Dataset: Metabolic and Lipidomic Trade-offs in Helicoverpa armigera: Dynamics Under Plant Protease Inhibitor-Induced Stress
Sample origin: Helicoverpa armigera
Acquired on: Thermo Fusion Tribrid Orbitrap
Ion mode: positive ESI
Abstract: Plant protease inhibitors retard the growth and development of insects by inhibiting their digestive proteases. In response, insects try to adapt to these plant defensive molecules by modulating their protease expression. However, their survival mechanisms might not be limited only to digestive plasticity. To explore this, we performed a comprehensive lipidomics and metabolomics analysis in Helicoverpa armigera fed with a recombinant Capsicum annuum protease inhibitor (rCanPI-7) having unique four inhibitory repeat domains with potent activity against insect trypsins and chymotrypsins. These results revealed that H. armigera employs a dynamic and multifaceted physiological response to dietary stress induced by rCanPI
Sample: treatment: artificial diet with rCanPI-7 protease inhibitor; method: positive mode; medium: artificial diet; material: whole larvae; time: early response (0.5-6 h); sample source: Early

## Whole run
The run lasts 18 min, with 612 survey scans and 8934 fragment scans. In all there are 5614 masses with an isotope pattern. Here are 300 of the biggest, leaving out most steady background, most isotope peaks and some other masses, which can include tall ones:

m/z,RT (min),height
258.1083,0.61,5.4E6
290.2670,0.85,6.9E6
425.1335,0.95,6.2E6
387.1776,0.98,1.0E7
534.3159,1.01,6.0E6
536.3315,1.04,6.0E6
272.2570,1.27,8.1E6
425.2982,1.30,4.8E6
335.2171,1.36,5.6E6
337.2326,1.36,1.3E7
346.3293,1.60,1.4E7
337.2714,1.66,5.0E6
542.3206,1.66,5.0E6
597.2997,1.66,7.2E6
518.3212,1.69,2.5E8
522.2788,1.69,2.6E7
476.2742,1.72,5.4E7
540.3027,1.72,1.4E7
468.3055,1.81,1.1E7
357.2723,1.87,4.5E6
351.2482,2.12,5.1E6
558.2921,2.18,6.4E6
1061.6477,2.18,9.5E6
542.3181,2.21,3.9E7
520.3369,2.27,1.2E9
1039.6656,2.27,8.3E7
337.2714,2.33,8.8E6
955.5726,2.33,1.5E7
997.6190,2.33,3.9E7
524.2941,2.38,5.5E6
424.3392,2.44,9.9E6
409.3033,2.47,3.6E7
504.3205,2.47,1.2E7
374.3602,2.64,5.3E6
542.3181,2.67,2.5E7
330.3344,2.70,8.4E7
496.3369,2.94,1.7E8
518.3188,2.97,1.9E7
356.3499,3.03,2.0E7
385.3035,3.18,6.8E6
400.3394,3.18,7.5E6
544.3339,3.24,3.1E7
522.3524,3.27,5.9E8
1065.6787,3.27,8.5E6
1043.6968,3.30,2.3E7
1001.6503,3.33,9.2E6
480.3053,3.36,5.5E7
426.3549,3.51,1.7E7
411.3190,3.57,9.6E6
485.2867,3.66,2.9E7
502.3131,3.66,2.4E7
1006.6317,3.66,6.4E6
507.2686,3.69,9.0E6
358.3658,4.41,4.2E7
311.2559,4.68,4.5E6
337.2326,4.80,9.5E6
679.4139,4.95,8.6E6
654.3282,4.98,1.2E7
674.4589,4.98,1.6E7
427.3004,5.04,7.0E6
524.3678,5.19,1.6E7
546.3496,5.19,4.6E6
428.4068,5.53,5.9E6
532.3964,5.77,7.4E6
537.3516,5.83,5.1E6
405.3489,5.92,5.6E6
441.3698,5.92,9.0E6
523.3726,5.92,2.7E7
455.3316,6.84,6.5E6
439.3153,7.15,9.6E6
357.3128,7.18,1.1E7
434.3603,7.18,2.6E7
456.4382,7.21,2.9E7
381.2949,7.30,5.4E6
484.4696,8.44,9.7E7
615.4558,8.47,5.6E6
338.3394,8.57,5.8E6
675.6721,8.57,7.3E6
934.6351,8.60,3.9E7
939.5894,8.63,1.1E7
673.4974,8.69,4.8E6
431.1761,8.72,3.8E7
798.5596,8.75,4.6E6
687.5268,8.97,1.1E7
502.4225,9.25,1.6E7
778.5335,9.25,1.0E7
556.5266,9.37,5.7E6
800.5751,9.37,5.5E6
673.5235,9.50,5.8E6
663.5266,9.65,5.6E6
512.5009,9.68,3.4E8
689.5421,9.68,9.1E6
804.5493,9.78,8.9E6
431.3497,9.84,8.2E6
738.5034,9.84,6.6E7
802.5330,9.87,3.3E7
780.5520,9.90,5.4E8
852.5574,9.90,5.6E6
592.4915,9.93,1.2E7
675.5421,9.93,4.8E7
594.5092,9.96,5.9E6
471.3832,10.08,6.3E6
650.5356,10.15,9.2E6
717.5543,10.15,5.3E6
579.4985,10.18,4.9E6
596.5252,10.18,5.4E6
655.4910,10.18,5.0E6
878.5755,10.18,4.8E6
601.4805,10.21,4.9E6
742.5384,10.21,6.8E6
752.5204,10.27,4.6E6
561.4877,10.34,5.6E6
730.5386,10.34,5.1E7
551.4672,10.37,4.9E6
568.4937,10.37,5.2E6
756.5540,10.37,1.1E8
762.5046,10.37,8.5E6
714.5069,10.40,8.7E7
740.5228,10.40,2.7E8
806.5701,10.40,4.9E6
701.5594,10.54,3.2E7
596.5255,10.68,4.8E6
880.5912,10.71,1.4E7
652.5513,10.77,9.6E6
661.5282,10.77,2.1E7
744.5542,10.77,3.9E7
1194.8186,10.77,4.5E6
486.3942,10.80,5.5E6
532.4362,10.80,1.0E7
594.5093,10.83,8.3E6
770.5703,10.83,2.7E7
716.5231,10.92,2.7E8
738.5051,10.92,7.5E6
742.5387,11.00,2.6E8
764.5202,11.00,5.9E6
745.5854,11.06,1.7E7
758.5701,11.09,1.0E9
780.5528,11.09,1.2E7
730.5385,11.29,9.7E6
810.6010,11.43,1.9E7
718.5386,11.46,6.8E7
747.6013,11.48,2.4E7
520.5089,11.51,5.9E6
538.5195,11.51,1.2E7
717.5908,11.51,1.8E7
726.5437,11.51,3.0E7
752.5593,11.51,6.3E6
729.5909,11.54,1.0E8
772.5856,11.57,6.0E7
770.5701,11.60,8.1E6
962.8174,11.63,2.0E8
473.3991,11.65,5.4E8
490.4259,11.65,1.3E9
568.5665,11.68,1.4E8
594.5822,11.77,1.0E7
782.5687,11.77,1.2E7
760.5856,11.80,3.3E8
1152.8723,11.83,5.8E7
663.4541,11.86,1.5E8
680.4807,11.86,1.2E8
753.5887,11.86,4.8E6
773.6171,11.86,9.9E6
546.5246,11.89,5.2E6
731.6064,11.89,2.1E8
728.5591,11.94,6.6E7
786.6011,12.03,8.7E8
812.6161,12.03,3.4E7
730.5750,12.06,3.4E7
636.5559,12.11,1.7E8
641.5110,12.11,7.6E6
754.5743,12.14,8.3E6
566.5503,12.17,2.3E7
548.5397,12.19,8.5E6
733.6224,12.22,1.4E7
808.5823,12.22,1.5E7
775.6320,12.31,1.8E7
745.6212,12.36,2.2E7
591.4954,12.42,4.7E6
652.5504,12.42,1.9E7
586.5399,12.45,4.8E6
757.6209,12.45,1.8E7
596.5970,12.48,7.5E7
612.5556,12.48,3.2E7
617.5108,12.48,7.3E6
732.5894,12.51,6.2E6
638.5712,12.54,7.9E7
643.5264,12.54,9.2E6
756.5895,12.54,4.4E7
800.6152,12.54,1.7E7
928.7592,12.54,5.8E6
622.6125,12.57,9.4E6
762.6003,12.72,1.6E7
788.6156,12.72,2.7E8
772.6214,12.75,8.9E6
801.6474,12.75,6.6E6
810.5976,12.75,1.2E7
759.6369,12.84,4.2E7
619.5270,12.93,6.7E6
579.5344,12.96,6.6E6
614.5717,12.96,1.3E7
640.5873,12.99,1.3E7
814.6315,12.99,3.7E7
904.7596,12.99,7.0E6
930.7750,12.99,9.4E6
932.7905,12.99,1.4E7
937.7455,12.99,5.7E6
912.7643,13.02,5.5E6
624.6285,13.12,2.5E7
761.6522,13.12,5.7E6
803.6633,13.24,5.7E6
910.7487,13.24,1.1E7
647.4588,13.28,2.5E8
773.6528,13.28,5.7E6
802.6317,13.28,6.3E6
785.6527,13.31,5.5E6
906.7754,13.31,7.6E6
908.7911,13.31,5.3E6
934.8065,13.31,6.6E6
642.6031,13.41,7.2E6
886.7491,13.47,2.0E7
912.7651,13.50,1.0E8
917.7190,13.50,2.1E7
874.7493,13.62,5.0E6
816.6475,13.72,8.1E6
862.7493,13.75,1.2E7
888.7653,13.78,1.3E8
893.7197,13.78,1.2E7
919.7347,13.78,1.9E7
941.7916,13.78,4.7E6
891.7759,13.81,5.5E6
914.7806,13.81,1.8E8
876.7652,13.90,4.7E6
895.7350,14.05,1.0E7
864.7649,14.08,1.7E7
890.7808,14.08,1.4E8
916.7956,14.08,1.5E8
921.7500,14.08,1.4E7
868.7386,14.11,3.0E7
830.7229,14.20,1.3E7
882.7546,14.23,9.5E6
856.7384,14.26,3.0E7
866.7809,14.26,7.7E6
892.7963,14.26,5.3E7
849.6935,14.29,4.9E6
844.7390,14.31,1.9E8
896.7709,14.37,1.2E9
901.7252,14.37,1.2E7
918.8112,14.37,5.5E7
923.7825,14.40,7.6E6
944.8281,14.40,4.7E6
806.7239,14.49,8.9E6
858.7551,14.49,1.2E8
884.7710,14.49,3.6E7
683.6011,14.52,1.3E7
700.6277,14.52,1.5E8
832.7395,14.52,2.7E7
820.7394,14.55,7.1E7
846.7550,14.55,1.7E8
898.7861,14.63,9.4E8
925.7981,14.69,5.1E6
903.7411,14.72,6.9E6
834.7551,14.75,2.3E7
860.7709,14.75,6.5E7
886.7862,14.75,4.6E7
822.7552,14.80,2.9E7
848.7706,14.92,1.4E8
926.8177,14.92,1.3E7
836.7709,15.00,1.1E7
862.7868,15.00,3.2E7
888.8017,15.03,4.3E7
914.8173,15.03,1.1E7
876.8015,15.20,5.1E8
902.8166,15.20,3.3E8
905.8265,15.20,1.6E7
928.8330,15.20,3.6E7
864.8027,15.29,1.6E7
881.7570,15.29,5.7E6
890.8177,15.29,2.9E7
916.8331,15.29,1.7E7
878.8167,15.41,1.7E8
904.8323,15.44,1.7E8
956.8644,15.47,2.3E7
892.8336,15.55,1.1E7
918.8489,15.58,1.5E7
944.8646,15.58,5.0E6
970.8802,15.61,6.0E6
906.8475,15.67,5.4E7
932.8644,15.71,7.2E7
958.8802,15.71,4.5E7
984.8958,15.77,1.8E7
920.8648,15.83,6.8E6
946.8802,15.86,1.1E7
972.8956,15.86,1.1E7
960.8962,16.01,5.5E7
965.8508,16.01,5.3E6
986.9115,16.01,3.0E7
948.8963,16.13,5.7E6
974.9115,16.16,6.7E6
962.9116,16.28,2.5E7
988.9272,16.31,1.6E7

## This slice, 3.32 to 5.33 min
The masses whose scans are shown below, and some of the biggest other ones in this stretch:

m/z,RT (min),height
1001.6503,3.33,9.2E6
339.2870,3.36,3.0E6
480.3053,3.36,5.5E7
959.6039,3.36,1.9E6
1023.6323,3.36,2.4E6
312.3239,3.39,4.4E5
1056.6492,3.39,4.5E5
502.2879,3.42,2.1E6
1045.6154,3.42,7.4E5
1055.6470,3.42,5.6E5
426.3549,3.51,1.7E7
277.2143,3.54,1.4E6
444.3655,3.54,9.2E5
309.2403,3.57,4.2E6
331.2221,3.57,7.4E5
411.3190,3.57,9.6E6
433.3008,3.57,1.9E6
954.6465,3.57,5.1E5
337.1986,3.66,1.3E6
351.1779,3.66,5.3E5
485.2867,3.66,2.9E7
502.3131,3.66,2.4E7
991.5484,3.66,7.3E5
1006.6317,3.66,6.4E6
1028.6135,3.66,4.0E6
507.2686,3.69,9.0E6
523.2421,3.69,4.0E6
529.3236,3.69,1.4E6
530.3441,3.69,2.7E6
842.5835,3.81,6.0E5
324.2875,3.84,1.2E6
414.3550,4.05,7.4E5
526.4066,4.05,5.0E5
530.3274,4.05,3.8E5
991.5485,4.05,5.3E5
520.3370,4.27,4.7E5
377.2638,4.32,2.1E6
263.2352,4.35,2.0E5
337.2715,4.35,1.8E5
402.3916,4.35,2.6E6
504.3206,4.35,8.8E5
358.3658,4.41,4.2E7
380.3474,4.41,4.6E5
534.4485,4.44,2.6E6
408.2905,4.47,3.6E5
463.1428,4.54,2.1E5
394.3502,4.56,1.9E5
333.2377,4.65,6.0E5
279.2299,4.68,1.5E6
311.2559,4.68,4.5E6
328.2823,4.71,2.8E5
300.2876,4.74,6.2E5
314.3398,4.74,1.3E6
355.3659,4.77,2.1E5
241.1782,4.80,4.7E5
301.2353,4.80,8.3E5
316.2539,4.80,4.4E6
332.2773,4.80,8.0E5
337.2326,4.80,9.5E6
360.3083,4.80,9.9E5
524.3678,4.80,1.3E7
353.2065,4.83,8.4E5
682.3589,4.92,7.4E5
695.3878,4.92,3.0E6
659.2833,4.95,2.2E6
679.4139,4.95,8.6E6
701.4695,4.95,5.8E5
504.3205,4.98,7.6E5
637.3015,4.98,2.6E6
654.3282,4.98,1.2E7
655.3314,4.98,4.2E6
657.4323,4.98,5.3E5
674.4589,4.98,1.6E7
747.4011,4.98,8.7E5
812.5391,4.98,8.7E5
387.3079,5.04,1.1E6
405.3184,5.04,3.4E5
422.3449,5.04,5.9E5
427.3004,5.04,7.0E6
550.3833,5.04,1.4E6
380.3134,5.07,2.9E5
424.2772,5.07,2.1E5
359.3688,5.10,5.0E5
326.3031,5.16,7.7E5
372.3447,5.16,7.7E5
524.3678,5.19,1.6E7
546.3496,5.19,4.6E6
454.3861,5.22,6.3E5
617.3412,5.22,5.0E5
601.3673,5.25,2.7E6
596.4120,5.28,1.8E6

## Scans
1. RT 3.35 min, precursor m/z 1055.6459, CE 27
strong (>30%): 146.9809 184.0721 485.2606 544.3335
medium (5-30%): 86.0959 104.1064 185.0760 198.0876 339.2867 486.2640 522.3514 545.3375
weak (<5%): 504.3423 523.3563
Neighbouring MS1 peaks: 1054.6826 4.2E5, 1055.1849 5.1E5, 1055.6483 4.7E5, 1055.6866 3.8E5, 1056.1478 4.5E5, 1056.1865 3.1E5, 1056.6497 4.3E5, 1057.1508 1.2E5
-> Low-mass fragments fit 104.1064 C5H14NO+, 86.0959 C5H12N+. Commonly read as 104.1064 (choline), though other structures fit. The spectrum may be mixed.

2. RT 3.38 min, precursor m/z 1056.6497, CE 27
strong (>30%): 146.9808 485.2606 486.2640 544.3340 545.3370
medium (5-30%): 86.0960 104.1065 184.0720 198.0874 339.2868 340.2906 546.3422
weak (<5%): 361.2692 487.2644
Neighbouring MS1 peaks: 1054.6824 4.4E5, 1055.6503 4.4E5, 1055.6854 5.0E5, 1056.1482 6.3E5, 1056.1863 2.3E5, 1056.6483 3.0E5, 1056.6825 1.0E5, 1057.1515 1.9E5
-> Low-mass fragments fit 104.1065 C5H14NO+, 86.0960 C5H12N+. The spectrum may be mixed.

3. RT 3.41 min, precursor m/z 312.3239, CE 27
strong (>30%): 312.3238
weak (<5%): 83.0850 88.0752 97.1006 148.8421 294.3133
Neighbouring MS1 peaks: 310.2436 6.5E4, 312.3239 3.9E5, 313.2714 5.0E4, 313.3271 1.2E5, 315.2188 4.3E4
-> Ion formula C20H42NO+; adduct and structure open.
Ranked candidates for C20H41NO [M+H]+: 2-[[(Z)-octadec-9-enyl]amino]ethanol, CCCCCCCCC=CCCCCCCCCNCCO 27%; not listed 73%
Annotated peaks: 83.0850 = C6H11+; 88.0752 = C4H10NO+; 97.1006 = C7H13+; 294.3133 = C20H40N+ (loss of H2O); 312.3238 = precursor

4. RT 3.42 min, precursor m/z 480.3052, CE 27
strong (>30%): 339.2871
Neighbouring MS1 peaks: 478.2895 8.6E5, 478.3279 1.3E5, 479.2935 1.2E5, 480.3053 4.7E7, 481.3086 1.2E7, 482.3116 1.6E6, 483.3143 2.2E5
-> Ion formula C23H47NO7P+; adduct and structure open. Class: Glycerophospholipids.
Annotated peaks: 339.2871 = C21H39O3+ (loss of C2H8NO4P)

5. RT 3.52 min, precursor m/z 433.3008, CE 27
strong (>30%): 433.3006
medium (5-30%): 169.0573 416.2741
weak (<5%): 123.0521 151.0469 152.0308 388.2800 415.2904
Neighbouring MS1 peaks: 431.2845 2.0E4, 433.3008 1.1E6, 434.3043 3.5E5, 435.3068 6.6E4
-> Likely the lipid FA 18:1 amide of glutamine (C23H42N2O4, [M+Na]+).
Annotated peaks: 123.0521 = C4H8N2NaO+; 151.0469 = C5H8N2NaO2+; 152.0308 = C5H7NNaO3+; 169.0573 = C5H10N2NaO3+; 388.2800 = C22H39NNaO3+ (loss of CH3NO); 415.2904 = C23H40N2NaO3+ (loss of H2O); 416.2741 = C23H39NNaO4+ (loss of NH3); 433.3006 = precursor

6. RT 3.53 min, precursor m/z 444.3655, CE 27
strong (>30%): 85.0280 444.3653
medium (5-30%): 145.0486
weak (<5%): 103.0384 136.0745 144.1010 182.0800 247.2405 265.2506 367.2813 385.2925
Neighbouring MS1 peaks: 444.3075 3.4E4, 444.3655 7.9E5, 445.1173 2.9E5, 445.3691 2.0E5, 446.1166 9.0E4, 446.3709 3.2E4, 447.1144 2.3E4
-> Ion formula C25H50NO5+; adduct and structure open.
Annotated peaks: 85.0280 = C4H5O2+; 103.0384 = C4H7O3+; 144.1010 = C7H14NO2+; 145.0486 = C6H9O4+; 265.2506 = C18H33O+ (loss of C7H17NO4); 367.2813 = C22H39O4+; 385.2925 = C22H41O5+ (loss of C3H9N); 444.3653 = precursor

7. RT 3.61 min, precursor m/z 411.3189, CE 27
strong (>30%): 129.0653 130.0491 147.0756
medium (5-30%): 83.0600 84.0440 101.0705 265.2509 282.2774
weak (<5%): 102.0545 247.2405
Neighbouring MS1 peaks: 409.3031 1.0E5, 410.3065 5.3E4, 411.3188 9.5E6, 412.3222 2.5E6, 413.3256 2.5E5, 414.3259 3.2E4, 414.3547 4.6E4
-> Elutes with scan 5, and the two masses fit one molecule, C23H42N2O4, as [M+Na]+ there and [M+H]+ here. That would make the ion C23H43N2O4+.
Annotated peaks: 83.0600 = C4H7N2+; 84.0440 = C4H6NO+; 101.0705 = C4H9N2O+; 129.0653 = C5H9N2O2+; 130.0491 = C5H8NO3+; 147.0756 = C5H11N2O3+; 265.2509 = C18H33O+ (loss of C5H10N2O3); 282.2774 = C18H36NO+ (loss of C5H7NO3)

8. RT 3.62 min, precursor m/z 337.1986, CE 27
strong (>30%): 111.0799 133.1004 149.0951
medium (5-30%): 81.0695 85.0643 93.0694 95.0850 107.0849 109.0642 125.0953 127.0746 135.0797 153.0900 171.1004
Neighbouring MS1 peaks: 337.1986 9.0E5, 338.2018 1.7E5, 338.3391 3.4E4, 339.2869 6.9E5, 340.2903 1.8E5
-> Ion formula C19H29O5+; adduct and structure open. Possibly formed in the source.
Annotated peaks: 81.0695 = C6H9+; 85.0643 = C5H9O+; 93.0694 = C7H9+; 95.0850 = C7H11+; 107.0849 = C8H11+; 109.0642 = C7H9O+; 111.0799 = C7H11O+; 125.0953 = C8H13O+; 127.0746 = C7H11O2+; 133.1004 = C10H13+; 135.0797 = C9H11O+; 149.0951 = C10H13O+ (loss of C9H16O4); 153.0900 = C9H13O2+ (loss of C10H16O3); 171.1004 = C9H15O3+ (loss of C10H14O2)

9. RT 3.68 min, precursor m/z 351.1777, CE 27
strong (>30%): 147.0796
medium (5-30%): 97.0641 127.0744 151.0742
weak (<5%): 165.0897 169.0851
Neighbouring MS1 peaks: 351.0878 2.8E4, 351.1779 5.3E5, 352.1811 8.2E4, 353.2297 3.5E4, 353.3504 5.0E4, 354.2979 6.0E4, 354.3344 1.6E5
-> Ion formula C19H27O6+; adduct and structure open.
Annotated peaks: 97.0641 = C6H9O+; 127.0744 = C7H11O2+; 147.0796 = C10H11O+; 151.0742 = C9H11O2+; 165.0897 = C10H13O2+ (loss of C9H14O4)

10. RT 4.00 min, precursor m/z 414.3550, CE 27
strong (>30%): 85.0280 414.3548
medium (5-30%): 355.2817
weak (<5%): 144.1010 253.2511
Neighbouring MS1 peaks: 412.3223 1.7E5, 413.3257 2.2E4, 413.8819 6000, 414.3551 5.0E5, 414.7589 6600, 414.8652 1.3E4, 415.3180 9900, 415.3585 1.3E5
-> Ion formula C24H48NO4+; adduct and structure open.
Annotated peaks: 85.0280 = C4H5O2+; 253.2511 = C17H33O+ (loss of C7H15NO3); 355.2817 = C21H39O4+ (loss of C3H9N); 414.3548 = precursor

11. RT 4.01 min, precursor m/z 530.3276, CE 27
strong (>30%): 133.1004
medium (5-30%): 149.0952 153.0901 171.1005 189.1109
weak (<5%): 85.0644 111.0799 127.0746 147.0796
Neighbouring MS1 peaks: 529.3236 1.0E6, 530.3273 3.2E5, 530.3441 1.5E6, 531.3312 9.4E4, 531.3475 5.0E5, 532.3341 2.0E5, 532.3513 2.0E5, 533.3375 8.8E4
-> C27H48NO7P, [M+H]+: LPE 22:4 or an isomer (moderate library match). Double-bond position and branching are not determined.
Annotated peaks: 111.0799 = C7H11O+; 127.0746 = C7H11O2+; 133.1004 = C10H13+; 147.0796 = C10H11O+; 149.0952 = C10H13O+; 153.0901 = C9H13O2+; 171.1005 = C9H15O3+; 189.1109 = C9H17O4+

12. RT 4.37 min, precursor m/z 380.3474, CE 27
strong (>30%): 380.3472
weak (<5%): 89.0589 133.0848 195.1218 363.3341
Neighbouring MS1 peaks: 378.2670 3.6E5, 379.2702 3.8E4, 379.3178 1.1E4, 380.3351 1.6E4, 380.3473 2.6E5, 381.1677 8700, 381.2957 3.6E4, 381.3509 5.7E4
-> Ion formula C22H47NNaO2+; adduct and structure open. Another ion of the same compound would help confirm this.

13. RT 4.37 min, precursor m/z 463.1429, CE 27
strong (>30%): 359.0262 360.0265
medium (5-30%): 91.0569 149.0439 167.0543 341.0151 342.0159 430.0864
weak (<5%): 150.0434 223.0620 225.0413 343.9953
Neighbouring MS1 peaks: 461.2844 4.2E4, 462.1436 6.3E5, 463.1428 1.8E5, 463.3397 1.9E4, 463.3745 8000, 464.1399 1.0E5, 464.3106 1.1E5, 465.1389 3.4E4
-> Reads as siloxane background ion. This scan alone may not settle the call.

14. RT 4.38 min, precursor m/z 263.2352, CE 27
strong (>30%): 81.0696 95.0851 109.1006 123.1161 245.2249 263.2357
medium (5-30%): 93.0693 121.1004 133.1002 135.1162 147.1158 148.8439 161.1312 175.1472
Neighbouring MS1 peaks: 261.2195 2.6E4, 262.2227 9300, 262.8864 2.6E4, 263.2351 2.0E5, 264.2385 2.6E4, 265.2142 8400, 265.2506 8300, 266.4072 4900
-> Ion formula C18H31O+; adduct and structure open.
Annotated peaks: 81.0696 = C6H9+ (loss of C12H22O); 93.0693 = C7H9+ (loss of C11H22O); 95.0851 = C7H11+ (loss of C11H20O); 109.1006 = C8H13+ (loss of C10H18O); 121.1004 = C9H13+ (loss of C9H18O); 123.1161 = C9H15+ (loss of C9H16O); 133.1002 = C10H13+ (loss of C8H18O); 135.1162 = C10H15+ (loss of C8H16O); 147.1158 = C11H15+ (loss of C7H16O); 161.1312 = C12H17+ (loss of C6H14O); 175.1472 = C13H19+ (loss of C5H12O); 245.2249 = C18H29+ (loss of H2O); 263.2357 = precursor

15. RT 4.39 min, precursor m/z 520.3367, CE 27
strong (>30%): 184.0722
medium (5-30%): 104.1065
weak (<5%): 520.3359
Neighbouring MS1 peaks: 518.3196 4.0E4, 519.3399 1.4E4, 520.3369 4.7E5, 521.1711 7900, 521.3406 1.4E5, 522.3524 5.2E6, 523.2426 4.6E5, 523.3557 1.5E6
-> C26H51NO7P+; most likely C26H50NO7P as [M+H]+. No structure assigned.
Annotated peaks: 104.1065 = C5H14NO+; 184.0722 = C5H15NO4P+; 520.3359 = precursor

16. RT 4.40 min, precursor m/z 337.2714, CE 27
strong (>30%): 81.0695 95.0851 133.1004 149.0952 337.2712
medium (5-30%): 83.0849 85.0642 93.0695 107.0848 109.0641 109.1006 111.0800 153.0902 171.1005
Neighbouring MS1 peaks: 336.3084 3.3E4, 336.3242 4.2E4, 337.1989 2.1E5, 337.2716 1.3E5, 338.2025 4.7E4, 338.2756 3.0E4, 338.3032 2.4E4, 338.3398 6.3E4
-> Ion formula probably C21H37O3+. The spectrum may be mixed.
Annotated peaks: 81.0695 = C6H9+; 83.0849 = C6H11+; 85.0642 = C5H9O+; 93.0695 = C7H9+; 95.0851 = C7H11+; 107.0848 = C8H11+; 109.0641 = C7H9O+; 109.1006 = C8H13+; 111.0800 = C7H11O+; 133.1004 = C10H13+; 149.0952 = C10H13O+ (loss of C11H24O2); 153.0902 = C9H13O2+ (loss of C12H24O); 171.1005 = C9H15O3+ (loss of C12H22); 337.2712 = precursor

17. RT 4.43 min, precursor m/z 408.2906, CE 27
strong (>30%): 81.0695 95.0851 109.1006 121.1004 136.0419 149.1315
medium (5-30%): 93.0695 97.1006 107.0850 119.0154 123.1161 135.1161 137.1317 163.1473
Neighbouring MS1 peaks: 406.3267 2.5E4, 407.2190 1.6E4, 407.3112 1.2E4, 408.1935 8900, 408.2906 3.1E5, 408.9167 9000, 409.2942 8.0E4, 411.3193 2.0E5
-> C24H42NO2S+; most likely C24H41NO2S as [M+H]+. No structure assigned.
Ranked candidates for C24H41NO2S [M+H]+: COC(=O)C(N)CSCC=C(C)CCC=C(C)CCC=C(C)CCC=C(C)C 37%; COC(=O)C(CS)NCC=C(C)CCC=C(C)CCC=C(C)CCC=C(C)C 4%; COC(=O)C(N)CSC(C=C(C)CCC=C(C)C)CC=C(C)CCC=C(C)C 3%; not listed 56%
Annotated peaks: 81.0695 = C6H9+; 93.0695 = C7H9+; 95.0851 = C7H11+; 97.1006 = C7H13+; 107.0850 = C8H11+; 109.1006 = C8H13+; 119.0154 = C4H7O2S+; 121.1004 = C9H13+; 123.1161 = C9H15+; 135.1161 = C10H15+; 136.0419 = C4H10NO2S+; 137.1317 = C10H17+; 149.1315 = C11H17+; 163.1473 = C12H19+

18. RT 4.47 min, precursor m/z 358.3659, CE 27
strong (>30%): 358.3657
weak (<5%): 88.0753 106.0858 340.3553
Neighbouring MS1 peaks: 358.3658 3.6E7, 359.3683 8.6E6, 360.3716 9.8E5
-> Ion formula C22H48NO2+; adduct and structure open.
Annotated peaks: 340.3553 = C22H46NO+ (loss of H2O); 358.3657 = precursor

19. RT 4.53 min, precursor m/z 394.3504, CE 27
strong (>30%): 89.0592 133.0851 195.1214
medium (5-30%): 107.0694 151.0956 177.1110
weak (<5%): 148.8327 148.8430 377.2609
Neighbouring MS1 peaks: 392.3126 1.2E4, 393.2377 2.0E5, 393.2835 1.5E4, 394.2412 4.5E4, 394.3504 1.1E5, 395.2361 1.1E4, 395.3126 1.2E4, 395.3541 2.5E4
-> C21H48NO5+; most likely C21H44O5 as [M+NH4]+. No structure assigned.
Ranked candidates for C21H44O5 [M+NH4]+: 2-[2-[2-(2-tridecoxyethoxy)ethoxy]ethoxy]ethanol, CCCCCCCCCCCCCOCCOCCOCCOCCO 13%; 2-[2-[2-(2-tridecan-7-yloxyethoxy)ethoxy]ethoxy]ethanol, CCCCCCC(CCCCCC)OCCOCCOCCOCCO 6%; CCCCCCCCCCCC(C)OCCOCCOCCOCCO (in silico) 4%; not listed 77%
Annotated peaks: 107.0694 = C4H11O3+; 151.0956 = C6H15O4+; 195.1214 = C8H19O5+ (loss of C13H29N)

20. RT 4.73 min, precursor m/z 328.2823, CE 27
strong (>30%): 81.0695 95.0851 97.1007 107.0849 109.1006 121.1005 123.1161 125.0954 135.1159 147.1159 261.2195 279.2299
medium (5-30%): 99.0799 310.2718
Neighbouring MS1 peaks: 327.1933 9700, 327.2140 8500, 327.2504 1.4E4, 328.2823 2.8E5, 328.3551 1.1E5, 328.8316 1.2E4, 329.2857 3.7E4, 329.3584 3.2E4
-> Ion formula C19H38NO3+; adduct and structure open.
Annotated peaks: 81.0695 = C6H9+; 95.0851 = C7H11+; 97.1007 = C7H13+; 99.0799 = C6H11O+; 107.0849 = C8H11+; 109.1006 = C8H13+; 121.1005 = C9H13+; 123.1161 = C9H15+; 125.0954 = C8H13O+; 135.1159 = C10H15+; 147.1159 = C11H15+; 261.2195 = C18H29O+; 279.2299 = C18H31O2+; 310.2718 = C19H36NO2+ (loss of H2O)

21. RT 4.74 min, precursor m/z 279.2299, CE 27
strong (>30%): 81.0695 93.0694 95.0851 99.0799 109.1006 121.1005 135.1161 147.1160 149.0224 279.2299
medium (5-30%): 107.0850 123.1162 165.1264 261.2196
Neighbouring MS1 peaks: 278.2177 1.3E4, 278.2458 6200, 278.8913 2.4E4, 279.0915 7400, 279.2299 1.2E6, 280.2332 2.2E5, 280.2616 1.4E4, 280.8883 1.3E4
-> Ion formula C18H31O2+; adduct and structure open.
Annotated peaks: 81.0695 = C6H9+ (loss of C12H22O2); 93.0694 = C7H9+ (loss of C11H22O2); 95.0851 = C7H11+ (loss of C11H20O2); 99.0799 = C6H11O+ (loss of C12H20O); 107.0850 = C8H11+ (loss of C10H20O2); 109.1006 = C8H13+ (loss of C10H18O2); 121.1005 = C9H13+ (loss of C9H18O2); 123.1162 = C9H15+ (loss of C9H16O2); 135.1161 = C10H15+ (loss of C8H16O2); 147.1160 = C11H15+ (loss of C7H16O2); 165.1264 = C11H17O+ (loss of C7H14O); 261.2196 = C18H29O+ (loss of H2O); 279.2299 = precursor

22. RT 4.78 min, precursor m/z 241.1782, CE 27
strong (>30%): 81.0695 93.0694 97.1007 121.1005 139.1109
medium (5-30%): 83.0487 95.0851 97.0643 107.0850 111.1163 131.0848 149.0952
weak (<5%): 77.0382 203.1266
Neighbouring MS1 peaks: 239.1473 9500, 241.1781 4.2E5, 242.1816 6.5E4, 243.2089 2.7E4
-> Ion formula C14H25O3+; adduct and structure open.
Annotated peaks: 77.0382 = C6H5+; 81.0695 = C6H9+ (loss of C8H16O3); 83.0487 = C5H7O+ (loss of C9H18O2); 93.0694 = C7H9+ (loss of C7H16O3); 95.0851 = C7H11+ (loss of C7H14O3); 97.0643 = C6H9O+ (loss of C8H16O2); 97.1007 = C7H13+ (loss of C7H12O3); 107.0850 = C8H11+ (loss of C6H14O3); 111.1163 = C8H15+ (loss of C6H10O3); 121.1005 = C9H13+ (loss of C5H12O3); 131.0848 = C10H11+; 139.1109 = C9H15O+ (loss of C5H10O2)

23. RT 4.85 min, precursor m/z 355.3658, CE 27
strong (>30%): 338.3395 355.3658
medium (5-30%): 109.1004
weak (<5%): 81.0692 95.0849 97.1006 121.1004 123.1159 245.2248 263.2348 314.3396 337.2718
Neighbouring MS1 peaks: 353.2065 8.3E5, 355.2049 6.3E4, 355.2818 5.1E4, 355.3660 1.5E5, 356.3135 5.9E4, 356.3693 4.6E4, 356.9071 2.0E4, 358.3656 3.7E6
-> C22H47N2O+; most likely C22H46N2O as [M+H]+. No structure assigned.
Annotated peaks: 109.1004 = C8H13+; 338.3395 = C22H44NO+ (loss of NH3); 355.3658 = precursor

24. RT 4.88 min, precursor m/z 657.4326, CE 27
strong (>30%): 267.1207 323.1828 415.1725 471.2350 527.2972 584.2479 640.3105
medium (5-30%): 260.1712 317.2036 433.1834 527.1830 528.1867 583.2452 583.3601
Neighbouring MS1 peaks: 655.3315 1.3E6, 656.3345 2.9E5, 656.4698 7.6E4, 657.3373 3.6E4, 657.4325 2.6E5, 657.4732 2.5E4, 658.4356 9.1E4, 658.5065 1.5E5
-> Tentatively CC(C)(C)c1cc(CCC(=O)OCC(CO)(CO)COC(=O)CCc2cc(C(C)(C)C)c(O)c(C(C)(C)C)c2)cc(C(C)(C)C)c1O (C39H60O8, [M+H]+).
Ranked candidates for C39H60O8 [M+H]+: CC(C)(C)c1cc(CCC(=O)OCC(CO)(CO)COC(=O)CCc2cc(C(C)(C)C)c(O)c(C(C)(C)C)c2)cc(C(C)(C)C)c1O 68%; not listed 32%
Annotated peaks: 267.1207 = C14H19O5+; 323.1828 = C18H27O5+; 415.1725 = C23H27O7+; 433.1834 = C23H29O8+; 471.2350 = C27H35O7+ (loss of C12H26O); 527.2972 = C31H43O7+ (loss of C8H18O); 583.3601 = C35H51O7+ (loss of C4H10O)

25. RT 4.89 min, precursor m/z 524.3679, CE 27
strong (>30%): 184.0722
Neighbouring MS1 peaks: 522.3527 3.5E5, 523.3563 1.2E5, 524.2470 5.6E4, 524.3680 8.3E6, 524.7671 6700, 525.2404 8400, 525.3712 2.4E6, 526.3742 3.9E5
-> Ion formula C26H55NO7P+; adduct and structure open.
Annotated peaks: 184.0722 = C5H15NO4P+

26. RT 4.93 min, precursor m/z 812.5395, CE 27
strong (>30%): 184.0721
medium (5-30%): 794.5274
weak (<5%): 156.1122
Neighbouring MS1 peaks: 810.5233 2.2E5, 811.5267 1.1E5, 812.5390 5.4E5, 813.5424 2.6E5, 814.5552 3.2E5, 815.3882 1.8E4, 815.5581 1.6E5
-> Ion formula C44H79NO10P+; adduct and structure open.
Annotated peaks: 184.0721 = C5H15NO4P+; 794.5274 = C44H77NO9P+ (loss of H2O)

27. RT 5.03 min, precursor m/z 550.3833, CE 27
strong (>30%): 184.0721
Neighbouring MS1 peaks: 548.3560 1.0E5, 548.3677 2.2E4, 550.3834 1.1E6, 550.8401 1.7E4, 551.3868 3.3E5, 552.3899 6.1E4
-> Lipid LPC 20:1 (C28H56NO7P, [M+H]+); chains and positions are not fixed.
Annotated peaks: 184.0721 = C5H15NO4P+

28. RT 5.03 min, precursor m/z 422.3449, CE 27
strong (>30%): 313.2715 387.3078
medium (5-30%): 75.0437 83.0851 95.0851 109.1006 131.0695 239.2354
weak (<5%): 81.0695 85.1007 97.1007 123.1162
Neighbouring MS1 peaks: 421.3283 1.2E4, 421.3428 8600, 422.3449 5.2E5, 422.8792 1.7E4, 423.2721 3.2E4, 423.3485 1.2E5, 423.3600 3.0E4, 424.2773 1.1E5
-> C22H48NO6+; most likely C22H44O6 as [M+NH4]+. No structure assigned.
Ranked candidates for C22H44O6 [M+NH4]+: [3-(2,3-dihydroxypropoxy)-2-hydroxypropyl] hexadecanoate, CCCCCCCCCCCCCCCC(=O)OCC(O)COCC(O)CO 44%; CC(C)CCCCCCCCCCCCC(=O)OCC(O)COCC(O)CO 5%; [2-(2,3-dihydroxypropoxy)-3-hydroxypropyl] hexadecanoate, CCCCCCCCCCCCCCCC(=O)OCC(CO)OCC(O)CO 4%; CCCCCCCCCCCCCCCC(=O)OC(CO)COCC(O)CO (in silico) 3%; not listed 44%
Annotated peaks: 75.0437 = C3H7O2+; 83.0851 = C6H11+; 95.0851 = C7H11+; 97.1007 = C7H13+; 109.1006 = C8H13+; 123.1162 = C9H15+; 131.0695 = C6H11O3+; 313.2715 = C19H37O3+; 387.3078 = C22H43O5+ (loss of H2O + NH3)

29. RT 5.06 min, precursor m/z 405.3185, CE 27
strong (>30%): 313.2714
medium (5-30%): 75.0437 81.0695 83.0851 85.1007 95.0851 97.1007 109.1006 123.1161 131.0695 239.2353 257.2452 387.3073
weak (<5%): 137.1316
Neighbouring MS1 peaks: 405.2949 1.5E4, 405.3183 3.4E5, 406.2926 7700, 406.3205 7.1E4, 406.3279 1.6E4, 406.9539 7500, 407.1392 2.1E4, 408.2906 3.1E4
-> Elutes with scan 28, and the two masses fit one molecule, C22H44O6, as [M+NH4]+ there and [M+H]+ here. Tentatively [3-(2,3-dihydroxypropoxy)-2-hydroxypropyl] hexadecanoate, CCCCCCCCCCCCCCCC(=O)OCC(O)COCC(O)CO or a related isomer (C22H44O6, [M+H]+).
Ranked candidates for C22H44O6 [M+H]+: [3-(2,3-dihydroxypropoxy)-2-hydroxypropyl] hexadecanoate, CCCCCCCCCCCCCCCC(=O)OCC(O)COCC(O)CO 29%; CCCCCCCCCCCCCCCC(=O)OC(CO)COCC(O)CO (in silico) 3%; not listed 68%
Annotated peaks: 75.0437 = C3H7O2+; 81.0695 = C6H9+; 83.0851 = C6H11+; 85.1007 = C6H13+; 95.0851 = C7H11+; 97.1007 = C7H13+; 109.1006 = C8H13+; 123.1161 = C9H15+; 131.0695 = C6H11O3+; 137.1316 = C10H17+; 239.2353 = C16H31O+ (loss of C6H14O5); 257.2452 = C16H33O2+ (loss of C6H12O4); 313.2714 = C19H37O3+ (loss of C3H8O3); 387.3073 = C22H43O5+ (loss of H2O)

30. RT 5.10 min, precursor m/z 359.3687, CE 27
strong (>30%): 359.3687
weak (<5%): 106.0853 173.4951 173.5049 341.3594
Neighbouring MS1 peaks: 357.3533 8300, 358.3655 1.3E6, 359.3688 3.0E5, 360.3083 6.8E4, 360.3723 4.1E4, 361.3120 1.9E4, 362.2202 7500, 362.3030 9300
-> Ion formula probably C22H48NO2+. The selected precursor is its M+1 isotope peak.

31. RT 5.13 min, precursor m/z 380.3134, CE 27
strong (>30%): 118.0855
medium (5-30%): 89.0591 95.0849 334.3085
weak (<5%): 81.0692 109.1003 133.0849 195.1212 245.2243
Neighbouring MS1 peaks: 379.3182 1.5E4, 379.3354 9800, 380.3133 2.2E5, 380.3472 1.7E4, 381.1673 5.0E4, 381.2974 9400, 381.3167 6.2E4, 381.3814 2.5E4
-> C23H42NO3+; most likely C23H41NO3 as [M+H]+. No structure assigned.
Annotated peaks: 81.0692 = C6H9+; 95.0849 = C7H11+; 118.0855 = C5H12NO2+; 245.2243 = C18H29+ (loss of C5H13NO3); 334.3085 = C22H40NO+ (loss of CH2O2)

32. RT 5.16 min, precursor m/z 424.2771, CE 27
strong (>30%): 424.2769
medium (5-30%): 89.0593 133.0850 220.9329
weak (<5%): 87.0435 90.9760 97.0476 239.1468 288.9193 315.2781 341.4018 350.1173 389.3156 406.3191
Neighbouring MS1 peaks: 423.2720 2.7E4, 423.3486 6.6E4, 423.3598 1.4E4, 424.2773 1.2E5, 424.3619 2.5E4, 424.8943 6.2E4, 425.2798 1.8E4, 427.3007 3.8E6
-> Appears at about the same time as scan 31, and together they fit one molecule, C23H41NO3, as [M+H]+ there and [M+2Na-H]+ here. Without that clue: Low-mass fragments fit 89.0593 C4H9O2+, 87.0435 C4H7O2+. Commonly read as 89.0593 (polyethylene glycol unit), though other structures fit.

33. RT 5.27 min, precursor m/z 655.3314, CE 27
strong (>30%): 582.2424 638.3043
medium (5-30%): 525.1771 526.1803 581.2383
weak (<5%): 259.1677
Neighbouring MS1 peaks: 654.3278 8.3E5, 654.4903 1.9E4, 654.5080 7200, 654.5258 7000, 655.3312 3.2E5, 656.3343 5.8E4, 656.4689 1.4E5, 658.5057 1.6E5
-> Mass differences fit NH3 to 638.3043. Tentative formulas, best first: C37H46F3N2O5+, score 0.13; C37H48N2NaO7+, score 0.13.

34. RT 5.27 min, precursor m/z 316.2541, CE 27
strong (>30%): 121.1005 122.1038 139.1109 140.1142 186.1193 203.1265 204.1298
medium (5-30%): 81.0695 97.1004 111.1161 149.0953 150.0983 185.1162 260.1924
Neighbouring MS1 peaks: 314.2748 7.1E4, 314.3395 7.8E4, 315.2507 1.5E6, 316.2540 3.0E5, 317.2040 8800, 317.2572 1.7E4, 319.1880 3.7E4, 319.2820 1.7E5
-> Tentatively Dibutyl sebacate, CCCCOC(=O)CCCCCCCCC(=O)OCCCC (C18H34O4, [M+H]+). The selected precursor is its M+1 isotope peak.

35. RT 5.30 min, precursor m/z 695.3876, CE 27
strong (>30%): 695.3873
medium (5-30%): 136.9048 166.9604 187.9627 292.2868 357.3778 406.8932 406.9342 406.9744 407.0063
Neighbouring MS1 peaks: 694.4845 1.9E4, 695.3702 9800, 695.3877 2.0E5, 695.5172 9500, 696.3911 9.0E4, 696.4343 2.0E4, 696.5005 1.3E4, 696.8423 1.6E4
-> This mass peaks at the same time as that of scan 24, and the two masses fit one molecule, C39H60O8, as [M+H]+ there and [M+K]+ here. The ion is then C39H60KO8+.

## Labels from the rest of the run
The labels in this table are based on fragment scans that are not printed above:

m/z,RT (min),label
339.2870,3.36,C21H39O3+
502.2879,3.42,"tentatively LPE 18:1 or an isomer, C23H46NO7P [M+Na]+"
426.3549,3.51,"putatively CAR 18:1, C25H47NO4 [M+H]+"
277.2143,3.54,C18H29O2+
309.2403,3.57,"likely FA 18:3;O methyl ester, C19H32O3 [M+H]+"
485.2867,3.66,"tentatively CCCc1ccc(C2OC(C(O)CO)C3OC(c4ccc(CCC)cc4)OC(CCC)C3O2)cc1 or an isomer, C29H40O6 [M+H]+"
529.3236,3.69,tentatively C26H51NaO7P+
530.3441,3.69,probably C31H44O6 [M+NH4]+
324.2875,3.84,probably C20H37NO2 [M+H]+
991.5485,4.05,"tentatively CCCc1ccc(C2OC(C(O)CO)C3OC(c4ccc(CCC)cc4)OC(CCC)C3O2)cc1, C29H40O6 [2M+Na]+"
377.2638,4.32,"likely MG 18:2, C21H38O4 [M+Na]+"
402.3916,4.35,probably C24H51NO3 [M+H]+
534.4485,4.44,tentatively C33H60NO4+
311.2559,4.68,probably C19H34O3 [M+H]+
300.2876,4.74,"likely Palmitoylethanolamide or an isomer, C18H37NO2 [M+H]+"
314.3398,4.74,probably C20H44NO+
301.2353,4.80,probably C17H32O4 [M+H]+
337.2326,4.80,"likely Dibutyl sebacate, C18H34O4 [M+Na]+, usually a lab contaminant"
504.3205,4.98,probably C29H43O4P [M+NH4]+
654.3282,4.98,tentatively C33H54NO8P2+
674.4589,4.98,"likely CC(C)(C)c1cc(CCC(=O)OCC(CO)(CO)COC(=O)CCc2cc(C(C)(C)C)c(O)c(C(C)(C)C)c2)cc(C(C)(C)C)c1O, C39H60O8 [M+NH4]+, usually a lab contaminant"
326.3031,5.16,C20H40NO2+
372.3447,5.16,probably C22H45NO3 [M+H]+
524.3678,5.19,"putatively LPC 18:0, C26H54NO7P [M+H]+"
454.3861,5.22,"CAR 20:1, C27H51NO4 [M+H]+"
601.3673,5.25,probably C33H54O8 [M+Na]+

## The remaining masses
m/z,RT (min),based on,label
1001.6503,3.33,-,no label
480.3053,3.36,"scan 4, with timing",probably [M+H]+ of the molecule that gives 502.2879 (tentatively LPE 18:1 or an isomer)
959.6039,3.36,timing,probably [2M+H]+ of the molecule that gives 502.2879 (tentatively LPE 18:1 or an isomer)
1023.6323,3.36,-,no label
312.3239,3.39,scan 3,C20H42NO+
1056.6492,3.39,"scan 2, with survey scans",probably an isotope peak of 1055.6470
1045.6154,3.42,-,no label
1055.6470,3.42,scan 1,no label
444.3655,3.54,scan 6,C25H50NO5+
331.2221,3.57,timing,probably [M+Na]+ of the molecule that gives 309.2403 (likely FA 18:3;O methyl ester)
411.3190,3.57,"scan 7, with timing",probably [M+H]+ of the molecule that gives 433.3008 (likely FA 18:1 amide of glutamine)
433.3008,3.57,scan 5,"likely FA 18:1 amide of glutamine, C23H42N2O4 [M+Na]+"
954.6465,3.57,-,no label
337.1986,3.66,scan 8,C19H29O5+
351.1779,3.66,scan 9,C19H27O6+
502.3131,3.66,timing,probably [M+NH4]+ of the molecule that gives 485.2867 (C29H40O6)
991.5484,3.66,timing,probably [2M+Na]+ of the molecule that gives 485.2867 (C29H40O6)
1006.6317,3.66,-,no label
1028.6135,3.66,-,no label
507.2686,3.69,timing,probably [M+Na]+ of the molecule that gives 485.2867 (C29H40O6)
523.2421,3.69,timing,probably [M+K]+ of the molecule that gives 485.2867 (C29H40O6)
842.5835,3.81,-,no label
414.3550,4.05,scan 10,C24H48NO4+
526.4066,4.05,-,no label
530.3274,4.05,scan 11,"tentatively LPE 22:4 or an isomer, C27H48NO7P [M+H]+"
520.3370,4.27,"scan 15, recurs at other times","probably C26H50NO7P [M+H]+ (perhaps background, or a peak's tail)"
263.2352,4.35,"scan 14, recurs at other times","C18H31O+ (perhaps background, or a peak's tail)"
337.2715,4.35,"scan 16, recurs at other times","tentatively C21H37O3+ (the spectrum may be mixed) (perhaps background, or a peak's tail)"
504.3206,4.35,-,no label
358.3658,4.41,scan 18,C22H48NO2+
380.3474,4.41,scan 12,probably C22H47NNaO2+
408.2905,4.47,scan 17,probably C24H41NO2S [M+H]+
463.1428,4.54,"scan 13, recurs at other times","probably a siloxane background ion (perhaps background, or a peak's tail)"
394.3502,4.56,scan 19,probably C21H44O5 [M+NH4]+
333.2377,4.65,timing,probably [M+Na]+ of the molecule that gives 311.2559 (C19H34O3)
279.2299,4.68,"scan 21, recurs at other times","C18H31O2+ (perhaps background, or a peak's tail)"
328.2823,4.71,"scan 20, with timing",probably [M+NH4]+ of the molecule that gives 311.2559 (C19H34O3)
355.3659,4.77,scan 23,probably C22H46N2O [M+H]+
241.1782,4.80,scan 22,C14H25O3+
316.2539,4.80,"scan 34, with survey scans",probably an isotope peak of 315.2509
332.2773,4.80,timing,"probably [M+NH4]+ of the molecule that gives 337.2326 (likely Dibutyl sebacate), usually a lab contaminant"
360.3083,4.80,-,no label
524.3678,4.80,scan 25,C26H55NO7P+
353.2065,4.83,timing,"probably [M+K]+ of the molecule that gives 337.2326 (likely Dibutyl sebacate), usually a lab contaminant"
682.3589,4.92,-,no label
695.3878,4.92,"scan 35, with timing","probably [M+K]+ of the molecule that gives 674.4589 (C39H60O8), usually a lab contaminant"
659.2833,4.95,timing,probably [M+Na]+ of the molecule that gives 654.3282 (tentatively C33H50O8P2)
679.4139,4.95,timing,"probably [M+Na]+ of the molecule that gives 674.4589 (C39H60O8), usually a lab contaminant"
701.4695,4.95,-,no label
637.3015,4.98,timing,probably [M+H]+ of the molecule that gives 654.3282 (tentatively C33H50O8P2)
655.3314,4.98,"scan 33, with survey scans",probably an isotope peak of 654.3282
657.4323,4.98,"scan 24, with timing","probably [M+H]+ of the molecule that gives 674.4589 (C39H60O8), usually a lab contaminant"
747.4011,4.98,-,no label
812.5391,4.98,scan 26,C44H79NO10P+
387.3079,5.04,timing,"probably [M+H-H2O]+ of the molecule that gives 405.3184 (C22H44O6), usually a lab contaminant"
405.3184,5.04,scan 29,"tentatively [3-(2,3-dihydroxypropoxy)-2-hydroxypropyl] hexadecanoate or an isomer, C22H44O6 [M+H]+, usually a lab contaminant"
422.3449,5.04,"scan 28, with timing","probably [M+NH4]+ of the molecule that gives 405.3184 (C22H44O6), usually a lab contaminant"
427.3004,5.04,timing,"probably [M+Na]+ of the molecule that gives 405.3184 (C22H44O6), usually a lab contaminant"
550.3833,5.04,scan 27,"LPC 20:1, C28H56NO7P [M+H]+"
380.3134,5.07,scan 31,probably C23H41NO3 [M+H]+
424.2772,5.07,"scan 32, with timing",probably [M+2Na-H]+ of the molecule that gives 380.3134 (C23H41NO3)
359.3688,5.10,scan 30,perhaps an isotope peak of C22H48NO2+
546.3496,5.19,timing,probably [M+Na]+ of the molecule that gives 524.3678 (putatively LPC 18:0)
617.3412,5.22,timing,probably [M+K]+ of the molecule that gives 601.3673 (C33H54O8)
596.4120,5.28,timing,probably [M+NH4]+ of the molecule that gives 601.3673 (C33H54O8)

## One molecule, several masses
- At 3.42 min, 3 masses probably come from one molecule, tentatively LPE 18:1 or an isomer (C23H46NO7P): 502.2879 [M+Na]+, 480.3053 [M+H]+ and 959.6039 [2M+H]+.
- At 3.57 min, 2 masses probably come from one molecule, likely FA 18:1 amide of glutamine (C23H42N2O4): 433.3008 [M+Na]+ and 411.3190 [M+H]+.
- At 3.57 min, 2 masses probably come from one molecule, likely FA 18:3;O methyl ester (C19H32O3): 309.2403 [M+H]+ and 331.2221 [M+Na]+.
- At 3.66 min, 5 masses probably come from one molecule, tentatively CCCc1ccc(C2OC(C(O)CO)C3OC(c4ccc(CCC)cc4)OC(CCC)C3O2)cc1 or an isomer (C29H40O6): 485.2867 [M+H]+, 507.2686 [M+Na]+, 502.3131 [M+NH4]+, 523.2421 [M+K]+ and 991.5484 [2M+Na]+.
- At 4.68 min, 3 masses probably come from one molecule, C19H34O3: 311.2559 [M+H]+, 333.2377 [M+Na]+ and 328.2823 [M+NH4]+.
- At 4.80 min, 3 masses probably come from one molecule, likely Dibutyl sebacate (C18H34O4), usually a lab contaminant: 337.2326 [M+Na]+, 332.2773 [M+NH4]+ and 353.2065 [M+K]+.
- At 4.98 min, 4 masses probably come from one molecule, likely CC(C)(C)c1cc(CCC(=O)OCC(CO)(CO)COC(=O)CCc2cc(C(C)(C)C)c(O)c(C(C)(C)C)c2)cc(C(C)(C)C)c1O (C39H60O8), usually a lab contaminant: 674.4589 [M+NH4]+, 657.4323 [M+H]+, 679.4139 [M+Na]+ and 695.3878 [M+K]+.
- At 4.98 min, 3 masses probably come from one molecule, C33H50O8P2: 654.3282 [M+NH4]+, 637.3015 [M+H]+ and 659.2833 [M+Na]+.
- At 5.04 min, 4 masses probably come from one molecule, tentatively [3-(2,3-dihydroxypropoxy)-2-hydroxypropyl] hexadecanoate or an isomer (C22H44O6), usually a lab contaminant: 405.3184 [M+H]+, 427.3004 [M+Na]+, 422.3449 [M+NH4]+ and 387.3079 [M+H-H2O]+.
- At 5.07 min, 2 masses probably come from one molecule, C23H41NO3: 380.3134 [M+H]+ and 424.2772 [M+2Na-H]+.
- At 5.19 min, 2 masses probably come from one molecule, putatively LPC 18:0 (C26H54NO7P): 524.3678 [M+H]+ and 546.3496 [M+Na]+.
- At 5.25 min, 3 masses probably come from one molecule, C33H54O8: 601.3673 [M+Na]+, 596.4120 [M+NH4]+ and 617.3412 [M+K]+.